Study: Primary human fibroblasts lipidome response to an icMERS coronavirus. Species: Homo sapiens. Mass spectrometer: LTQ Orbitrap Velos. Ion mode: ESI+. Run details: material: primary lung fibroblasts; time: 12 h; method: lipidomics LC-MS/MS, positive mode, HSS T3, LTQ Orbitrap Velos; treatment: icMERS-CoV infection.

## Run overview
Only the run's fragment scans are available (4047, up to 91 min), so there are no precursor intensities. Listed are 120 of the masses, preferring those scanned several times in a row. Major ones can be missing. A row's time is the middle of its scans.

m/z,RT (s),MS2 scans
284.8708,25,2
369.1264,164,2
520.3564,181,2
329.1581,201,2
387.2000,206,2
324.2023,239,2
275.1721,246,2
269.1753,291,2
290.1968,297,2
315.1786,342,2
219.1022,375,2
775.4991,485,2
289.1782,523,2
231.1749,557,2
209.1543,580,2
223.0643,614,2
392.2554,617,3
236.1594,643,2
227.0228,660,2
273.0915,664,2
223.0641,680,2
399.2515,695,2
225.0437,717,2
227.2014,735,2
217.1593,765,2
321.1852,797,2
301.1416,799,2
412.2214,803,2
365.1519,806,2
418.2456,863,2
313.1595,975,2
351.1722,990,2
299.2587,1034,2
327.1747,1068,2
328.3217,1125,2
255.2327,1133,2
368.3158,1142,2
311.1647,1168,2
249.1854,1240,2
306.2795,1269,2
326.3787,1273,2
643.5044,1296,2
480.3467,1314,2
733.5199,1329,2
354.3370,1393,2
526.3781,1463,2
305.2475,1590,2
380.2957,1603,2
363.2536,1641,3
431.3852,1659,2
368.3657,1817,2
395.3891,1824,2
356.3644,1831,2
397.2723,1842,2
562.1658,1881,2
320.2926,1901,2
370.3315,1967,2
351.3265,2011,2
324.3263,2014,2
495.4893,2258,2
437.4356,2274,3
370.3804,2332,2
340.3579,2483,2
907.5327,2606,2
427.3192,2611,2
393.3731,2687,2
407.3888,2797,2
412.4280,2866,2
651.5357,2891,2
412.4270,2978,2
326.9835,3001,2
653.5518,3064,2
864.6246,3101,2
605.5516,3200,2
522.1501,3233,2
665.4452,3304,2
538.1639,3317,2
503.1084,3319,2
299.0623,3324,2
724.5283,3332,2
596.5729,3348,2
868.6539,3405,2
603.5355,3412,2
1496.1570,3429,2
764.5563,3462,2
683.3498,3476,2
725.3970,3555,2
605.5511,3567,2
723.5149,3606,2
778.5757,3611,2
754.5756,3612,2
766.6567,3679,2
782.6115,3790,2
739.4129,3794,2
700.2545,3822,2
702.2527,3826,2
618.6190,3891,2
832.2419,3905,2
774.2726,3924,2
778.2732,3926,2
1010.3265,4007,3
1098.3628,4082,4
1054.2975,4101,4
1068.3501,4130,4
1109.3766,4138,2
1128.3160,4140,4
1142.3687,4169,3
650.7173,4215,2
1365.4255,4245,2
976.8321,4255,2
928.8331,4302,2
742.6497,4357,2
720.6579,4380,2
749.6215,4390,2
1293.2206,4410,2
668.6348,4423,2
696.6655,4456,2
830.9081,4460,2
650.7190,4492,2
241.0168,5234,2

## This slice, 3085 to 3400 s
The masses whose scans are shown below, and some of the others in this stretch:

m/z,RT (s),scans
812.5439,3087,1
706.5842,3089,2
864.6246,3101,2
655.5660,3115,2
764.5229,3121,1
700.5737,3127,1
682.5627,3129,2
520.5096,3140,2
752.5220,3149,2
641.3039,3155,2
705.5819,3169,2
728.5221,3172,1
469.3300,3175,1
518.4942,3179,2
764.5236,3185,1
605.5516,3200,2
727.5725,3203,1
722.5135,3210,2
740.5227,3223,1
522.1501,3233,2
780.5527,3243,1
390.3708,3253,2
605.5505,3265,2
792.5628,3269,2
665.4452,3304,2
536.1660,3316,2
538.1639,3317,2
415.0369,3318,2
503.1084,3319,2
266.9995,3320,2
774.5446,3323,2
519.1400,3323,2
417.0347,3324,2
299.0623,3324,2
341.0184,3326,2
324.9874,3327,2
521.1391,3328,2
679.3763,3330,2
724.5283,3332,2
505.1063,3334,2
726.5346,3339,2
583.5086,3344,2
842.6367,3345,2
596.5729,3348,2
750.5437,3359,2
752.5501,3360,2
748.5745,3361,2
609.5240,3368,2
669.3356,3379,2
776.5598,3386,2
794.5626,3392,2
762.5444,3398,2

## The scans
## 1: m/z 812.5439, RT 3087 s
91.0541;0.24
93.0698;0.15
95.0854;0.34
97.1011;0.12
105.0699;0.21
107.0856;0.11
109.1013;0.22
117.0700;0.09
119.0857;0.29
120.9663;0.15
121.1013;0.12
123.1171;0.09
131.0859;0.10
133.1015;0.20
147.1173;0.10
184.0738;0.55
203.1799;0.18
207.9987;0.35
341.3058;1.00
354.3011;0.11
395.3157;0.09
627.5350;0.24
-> Ion C44H79NO10P+, likely [M+H]+ of C44H78NO10P; structure open. (p = 0.99). Class: Glycerophospholipids.
Peak formulas, by exact mass: 91.0541 C7H7+; 93.0698 C7H9+; 95.0854 C7H11+; 97.1011 C7H13+; 105.0699 C8H9+; 107.0856 C8H11+; 109.1013 C8H13+; 117.0700 C9H9+; 119.0857 C9H11+; 121.1013 C9H13+; 123.1171 C9H15+; 131.0859 C10H11+; 133.1015 C10H13+; 147.1173 C11H15+; 184.0738 C5H15NO4P+; 203.1799 C15H23+; 341.3058 C21H41O3+; 354.3011 C21H40NO3+; 395.3157 C24H43O4+; 627.5350 C41H71O4+ loss of C3H8NO6P

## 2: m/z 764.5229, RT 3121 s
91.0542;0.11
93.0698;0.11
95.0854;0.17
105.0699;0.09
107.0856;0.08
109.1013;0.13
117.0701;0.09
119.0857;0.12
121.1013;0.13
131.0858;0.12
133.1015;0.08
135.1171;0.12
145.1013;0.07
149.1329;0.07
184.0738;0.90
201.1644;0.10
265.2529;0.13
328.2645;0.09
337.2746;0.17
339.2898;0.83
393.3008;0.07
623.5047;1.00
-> Composition C43H75NO8P+; not identified further. (p = 0.99).
Peak formulas, by exact mass: 91.0542 C7H7+; 93.0698 C7H9+; 95.0854 C7H11+; 105.0699 C8H9+; 107.0856 C8H11+; 109.1013 C8H13+; 117.0701 C9H9+; 119.0857 C9H11+; 121.1013 C9H13+; 131.0858 C10H11+; 133.1015 C10H13+; 135.1171 C10H15+; 145.1013 C11H13+; 149.1329 C11H17+; 184.0738 C5H15NO4P+; 201.1644 C15H21+; 265.2529 C18H33O+; 328.2645 C22H34NO+; 337.2746 C21H37O3+; 339.2898 C21H39O3+; 393.3008 C24H41O4+; 623.5047 C41H67O4+ loss of C2H8NO4P

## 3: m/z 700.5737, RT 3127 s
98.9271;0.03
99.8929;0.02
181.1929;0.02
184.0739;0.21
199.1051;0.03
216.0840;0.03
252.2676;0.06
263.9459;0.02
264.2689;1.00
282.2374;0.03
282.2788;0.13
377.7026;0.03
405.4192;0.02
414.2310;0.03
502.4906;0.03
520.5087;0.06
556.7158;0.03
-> HexCer 18:1;O2/16:0, C40H77NO8, [M+H]+; hexosylceramide by its class-specific fragments.
Peak formulas, by exact mass: 252.2676 C17H34N+; 264.2689 C18H34N+; 282.2788 C18H36NO+; 520.5087 C34H66NO2+ loss of C6H12O6

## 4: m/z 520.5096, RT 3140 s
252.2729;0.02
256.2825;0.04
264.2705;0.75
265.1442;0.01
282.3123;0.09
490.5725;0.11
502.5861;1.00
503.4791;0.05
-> [M+H-H2O]+ of Cer 18:1;O2/16:0, C34H67NO3 (rule-based lipid annotation).

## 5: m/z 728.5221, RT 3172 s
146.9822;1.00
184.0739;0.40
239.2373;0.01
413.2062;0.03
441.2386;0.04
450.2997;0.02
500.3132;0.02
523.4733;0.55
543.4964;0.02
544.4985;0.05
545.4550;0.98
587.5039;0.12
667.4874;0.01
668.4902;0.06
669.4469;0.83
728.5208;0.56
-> Composition C38H76NNaO8P+; not identified further. (p = 0.96). Class: Glycerophospholipids.
Peak formulas, by exact mass: 146.9822 C2H5NaO4P+; 441.2386 C21H39NaO6P+; 523.4733 C33H63O4+; 669.4469 C35H67NaO8P+ loss of C3H9N; 728.5208 C38H76NNaO8P+ (precursor)

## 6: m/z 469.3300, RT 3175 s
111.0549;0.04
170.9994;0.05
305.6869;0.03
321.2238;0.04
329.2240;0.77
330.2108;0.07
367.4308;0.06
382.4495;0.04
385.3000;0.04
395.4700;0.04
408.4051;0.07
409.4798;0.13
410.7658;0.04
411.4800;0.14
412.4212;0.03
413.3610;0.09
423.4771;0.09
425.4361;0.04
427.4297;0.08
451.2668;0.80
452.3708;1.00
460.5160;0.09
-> Ion formula probably C28H46NaO4+. Another ion of the same compound would help confirm this.

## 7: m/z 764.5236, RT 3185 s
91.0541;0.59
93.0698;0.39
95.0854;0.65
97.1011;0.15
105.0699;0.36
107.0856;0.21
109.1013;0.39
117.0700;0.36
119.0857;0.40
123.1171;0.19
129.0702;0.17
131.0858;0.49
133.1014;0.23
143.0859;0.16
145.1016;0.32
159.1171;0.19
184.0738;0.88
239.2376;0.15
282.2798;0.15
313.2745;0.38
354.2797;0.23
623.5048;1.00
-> Composition C43H75NO8P+; not identified further. (p = 1.00).
Peak formulas, by exact mass: 91.0541 C7H7+; 93.0698 C7H9+; 95.0854 C7H11+; 97.1011 C7H13+; 105.0699 C8H9+; 107.0856 C8H11+; 109.1013 C8H13+; 117.0700 C9H9+; 119.0857 C9H11+; 123.1171 C9H15+; 129.0702 C10H9+; 131.0858 C10H11+; 133.1014 C10H13+; 143.0859 C11H11+; 145.1016 C11H13+; 159.1171 C12H15+; 184.0738 C5H15NO4P+; 239.2376 C16H31O+; 282.2798 C18H36NO+; 313.2745 C19H37O3+; 354.2797 C24H36NO+; 623.5048 C41H67O4+ loss of C2H8NO4P

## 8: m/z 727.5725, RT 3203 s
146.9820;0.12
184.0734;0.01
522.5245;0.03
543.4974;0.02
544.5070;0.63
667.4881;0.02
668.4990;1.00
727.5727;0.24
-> Ion C39H81N2NaO6P+, likely [M+Na]+ of C39H81N2O6P; structure open. (p = 0.94). Class: Sphingolipids.
Peak formulas, by exact mass: 146.9820 C2H5NaO4P+; 668.4990 C36H72NNaO6P+ loss of C3H9N; 727.5727 C39H81N2NaO6P+ (precursor)

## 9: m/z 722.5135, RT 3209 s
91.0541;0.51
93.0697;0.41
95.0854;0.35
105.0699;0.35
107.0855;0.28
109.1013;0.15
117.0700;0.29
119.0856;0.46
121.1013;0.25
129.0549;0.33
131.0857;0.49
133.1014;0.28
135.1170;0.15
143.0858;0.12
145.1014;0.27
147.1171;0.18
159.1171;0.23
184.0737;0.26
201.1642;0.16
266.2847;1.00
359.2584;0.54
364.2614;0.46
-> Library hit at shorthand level: PE O-36:6 | C41H72NO7P | [M+H]+.
Peak formulas, by exact mass: 91.0541 C7H7+; 93.0697 C7H9+; 95.0854 C7H11+; 105.0699 C8H9+; 107.0855 C8H11+; 109.1013 C8H13+; 117.0700 C9H9+; 119.0856 C9H11+; 121.1013 C9H13+; 129.0549 C6H9O3+; 131.0857 C10H11+; 133.1014 C10H13+; 135.1170 C10H15+; 143.0858 C11H11+; 145.1014 C11H13+; 147.1171 C11H15+; 159.1171 C12H15+; 184.0737 C5H15NO4P+; 201.1642 C15H21+; 266.2847 C18H36N+; 359.2584 C23H35O3+; 364.2614 C18H39NO4P+

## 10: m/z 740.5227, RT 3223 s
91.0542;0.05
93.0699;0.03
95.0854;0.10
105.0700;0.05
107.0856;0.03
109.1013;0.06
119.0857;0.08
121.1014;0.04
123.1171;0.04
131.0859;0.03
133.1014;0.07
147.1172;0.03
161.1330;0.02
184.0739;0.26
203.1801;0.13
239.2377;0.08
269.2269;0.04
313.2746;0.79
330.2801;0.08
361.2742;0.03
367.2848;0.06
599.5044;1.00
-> Composition C41H75NO8P+; not identified further. (p = 1.00).
Peak formulas, by exact mass: 91.0542 C7H7+; 95.0854 C7H11+; 105.0700 C8H9+; 109.1013 C8H13+; 119.0857 C9H11+; 123.1171 C9H15+; 133.1014 C10H13+; 184.0739 C5H15NO4P+; 203.1801 C15H23+; 239.2377 C16H31O+; 313.2746 C19H37O3+; 330.2801 C22H36NO+; 367.2848 C22H39O4+; 599.5044 C39H67O4+ loss of C2H8NO4P

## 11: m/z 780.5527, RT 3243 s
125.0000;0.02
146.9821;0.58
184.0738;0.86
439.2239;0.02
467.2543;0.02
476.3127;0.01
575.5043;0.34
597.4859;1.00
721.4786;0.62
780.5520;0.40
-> Ion C42H80NNaO8P+, likely [M+Na]+ of C42H80NO8P; structure open. (p = 0.95). Class: Glycerophospholipids.
Peak formulas, by exact mass: 146.9821 C2H5NaO4P+; 721.4786 C39H71NaO8P+ loss of C3H9N; 780.5520 C42H80NNaO8P+ (precursor)

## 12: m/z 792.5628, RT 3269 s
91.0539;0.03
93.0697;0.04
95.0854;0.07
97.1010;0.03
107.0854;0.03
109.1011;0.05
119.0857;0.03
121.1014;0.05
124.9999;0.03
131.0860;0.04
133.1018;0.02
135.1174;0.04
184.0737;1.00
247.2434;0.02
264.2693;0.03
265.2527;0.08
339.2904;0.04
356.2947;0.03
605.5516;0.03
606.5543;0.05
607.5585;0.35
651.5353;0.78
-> Small ions: 121.1014 C9H13+, 109.1011 C8H13+, 95.0854 C7H11+. No confident formula. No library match.

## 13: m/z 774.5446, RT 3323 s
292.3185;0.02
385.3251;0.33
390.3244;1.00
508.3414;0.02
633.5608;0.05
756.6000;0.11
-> Composition C45H77NO7P+; not identified further. (p = 0.97). Class: Glycerophospholipids. A better scan would help confirm this.
Peak formulas, by exact mass: 633.5608 C44H73O2+ loss of CH4NO5P

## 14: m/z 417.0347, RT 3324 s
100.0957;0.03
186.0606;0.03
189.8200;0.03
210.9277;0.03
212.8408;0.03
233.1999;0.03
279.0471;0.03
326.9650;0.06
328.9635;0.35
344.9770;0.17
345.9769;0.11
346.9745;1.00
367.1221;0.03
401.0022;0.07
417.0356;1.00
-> Reads as inorganic or metal-containing ion. (p = 0.80)

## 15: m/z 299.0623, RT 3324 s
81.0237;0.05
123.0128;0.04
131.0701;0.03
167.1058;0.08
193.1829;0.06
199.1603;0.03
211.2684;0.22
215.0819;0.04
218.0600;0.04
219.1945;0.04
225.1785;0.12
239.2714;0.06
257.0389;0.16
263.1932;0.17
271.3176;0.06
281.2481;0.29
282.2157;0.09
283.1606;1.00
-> Ion formula probably C12H16N2O3PS+. A better scan would help confirm this. Some main peaks are unassigned, so the spectrum may be mixed.

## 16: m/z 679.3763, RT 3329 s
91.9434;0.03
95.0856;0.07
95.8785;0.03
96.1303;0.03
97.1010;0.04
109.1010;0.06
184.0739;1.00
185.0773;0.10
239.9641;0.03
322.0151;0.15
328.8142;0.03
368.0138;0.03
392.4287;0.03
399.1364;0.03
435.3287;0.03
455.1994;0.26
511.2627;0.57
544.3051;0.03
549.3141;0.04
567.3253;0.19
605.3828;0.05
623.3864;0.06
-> Small ions: 109.1010 C8H13+, 95.0856 C7H11+. No confident formula. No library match.

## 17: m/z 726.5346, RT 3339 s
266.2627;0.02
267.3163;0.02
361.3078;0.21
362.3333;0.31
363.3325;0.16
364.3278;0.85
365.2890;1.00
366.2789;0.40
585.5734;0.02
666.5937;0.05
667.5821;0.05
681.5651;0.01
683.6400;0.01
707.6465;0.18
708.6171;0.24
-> Ion formula probably C41H75NO7P+. What was isolated is the M+2 isotope of that ion.

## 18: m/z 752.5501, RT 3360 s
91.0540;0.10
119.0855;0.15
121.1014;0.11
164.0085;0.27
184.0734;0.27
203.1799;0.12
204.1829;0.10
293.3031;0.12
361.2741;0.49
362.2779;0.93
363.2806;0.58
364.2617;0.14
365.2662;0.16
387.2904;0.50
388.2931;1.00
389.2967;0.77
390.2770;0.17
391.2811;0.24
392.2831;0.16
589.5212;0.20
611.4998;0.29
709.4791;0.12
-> Ion formula probably C43H77NO7P+. What was isolated is the M+2 isotope of that ion. (p = 0.86)

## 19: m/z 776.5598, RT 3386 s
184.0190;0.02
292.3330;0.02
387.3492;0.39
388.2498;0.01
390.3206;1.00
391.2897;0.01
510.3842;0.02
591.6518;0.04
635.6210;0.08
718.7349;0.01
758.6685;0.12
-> Composition C45H79NO7P+; not identified further. A better scan would help confirm this.

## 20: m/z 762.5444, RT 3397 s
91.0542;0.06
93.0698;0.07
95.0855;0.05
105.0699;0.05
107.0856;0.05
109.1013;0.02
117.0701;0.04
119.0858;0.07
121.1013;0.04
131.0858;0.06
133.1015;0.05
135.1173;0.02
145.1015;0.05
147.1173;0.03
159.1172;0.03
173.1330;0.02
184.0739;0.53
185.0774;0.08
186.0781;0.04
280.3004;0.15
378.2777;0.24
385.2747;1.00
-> Level 3: PC O-36:7 | C44H76NO7P | [M+H]+.
Peak formulas, by exact mass: 91.0542 C7H7+; 93.0698 C7H9+; 95.0855 C7H11+; 105.0699 C8H9+; 107.0856 C8H11+; 117.0701 C9H9+; 119.0858 C9H11+; 121.1013 C9H13+; 131.0858 C10H11+; 133.1015 C10H13+; 145.1015 C11H13+; 184.0739 C5H15NO4P+; 280.3004 C19H38N+; 385.2747 C25H37O3+

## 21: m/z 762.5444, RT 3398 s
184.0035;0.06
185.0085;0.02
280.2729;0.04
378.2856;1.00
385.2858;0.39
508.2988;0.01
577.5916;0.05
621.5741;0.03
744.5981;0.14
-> Ion formula probably C44H77NO7P+.

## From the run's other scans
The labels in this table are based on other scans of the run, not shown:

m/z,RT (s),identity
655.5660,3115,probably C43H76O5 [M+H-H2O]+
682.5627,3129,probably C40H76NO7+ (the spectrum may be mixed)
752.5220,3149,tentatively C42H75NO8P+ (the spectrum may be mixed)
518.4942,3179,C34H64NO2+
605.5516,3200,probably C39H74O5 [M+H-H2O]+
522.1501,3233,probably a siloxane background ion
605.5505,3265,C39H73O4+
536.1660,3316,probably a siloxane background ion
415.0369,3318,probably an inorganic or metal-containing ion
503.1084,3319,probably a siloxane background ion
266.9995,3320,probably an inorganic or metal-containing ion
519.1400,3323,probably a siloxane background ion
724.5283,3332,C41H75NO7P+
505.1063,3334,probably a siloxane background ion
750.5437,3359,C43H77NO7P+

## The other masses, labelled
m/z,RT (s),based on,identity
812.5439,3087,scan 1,probably C44H78NO10P [M+H]+
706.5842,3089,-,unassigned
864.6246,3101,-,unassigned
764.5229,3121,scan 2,C43H75NO8P+
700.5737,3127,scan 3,"HexCer 18:1;O2/16:0, C40H77NO8 [M+H]+"
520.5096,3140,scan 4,"Cer 18:1;O2/16:0, C34H67NO3 [M+H-H2O]+"
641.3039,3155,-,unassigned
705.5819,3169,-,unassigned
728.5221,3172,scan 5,C38H76NNaO8P+
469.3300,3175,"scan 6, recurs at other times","tentatively C28H46NaO4+ (perhaps background, or a peak's tail)"
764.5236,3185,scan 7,C43H75NO8P+
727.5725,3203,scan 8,probably C39H81N2O6P [M+Na]+
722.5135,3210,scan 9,"putatively PE O-36:6, C41H72NO7P [M+H]+"
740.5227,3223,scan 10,C41H75NO8P+
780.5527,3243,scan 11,probably C42H80NO8P [M+Na]+
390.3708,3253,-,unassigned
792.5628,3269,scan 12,unassigned
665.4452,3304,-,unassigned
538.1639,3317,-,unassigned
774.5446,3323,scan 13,probably C45H77NO7P+
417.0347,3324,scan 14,probably an inorganic or metal-containing ion
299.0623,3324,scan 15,tentatively C12H16N2O3PS+ (the spectrum may be mixed)
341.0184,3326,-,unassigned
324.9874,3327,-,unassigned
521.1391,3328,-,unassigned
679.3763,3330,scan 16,unassigned
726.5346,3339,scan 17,perhaps an isotope peak of C41H75NO7P+
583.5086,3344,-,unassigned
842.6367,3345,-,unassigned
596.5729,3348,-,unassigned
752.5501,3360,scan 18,perhaps an isotope peak of C43H77NO7P+
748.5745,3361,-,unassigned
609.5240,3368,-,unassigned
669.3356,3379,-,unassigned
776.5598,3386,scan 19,probably C45H79NO7P+
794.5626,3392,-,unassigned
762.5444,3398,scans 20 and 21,"PC O-36:7, C44H76NO7P [M+H]+"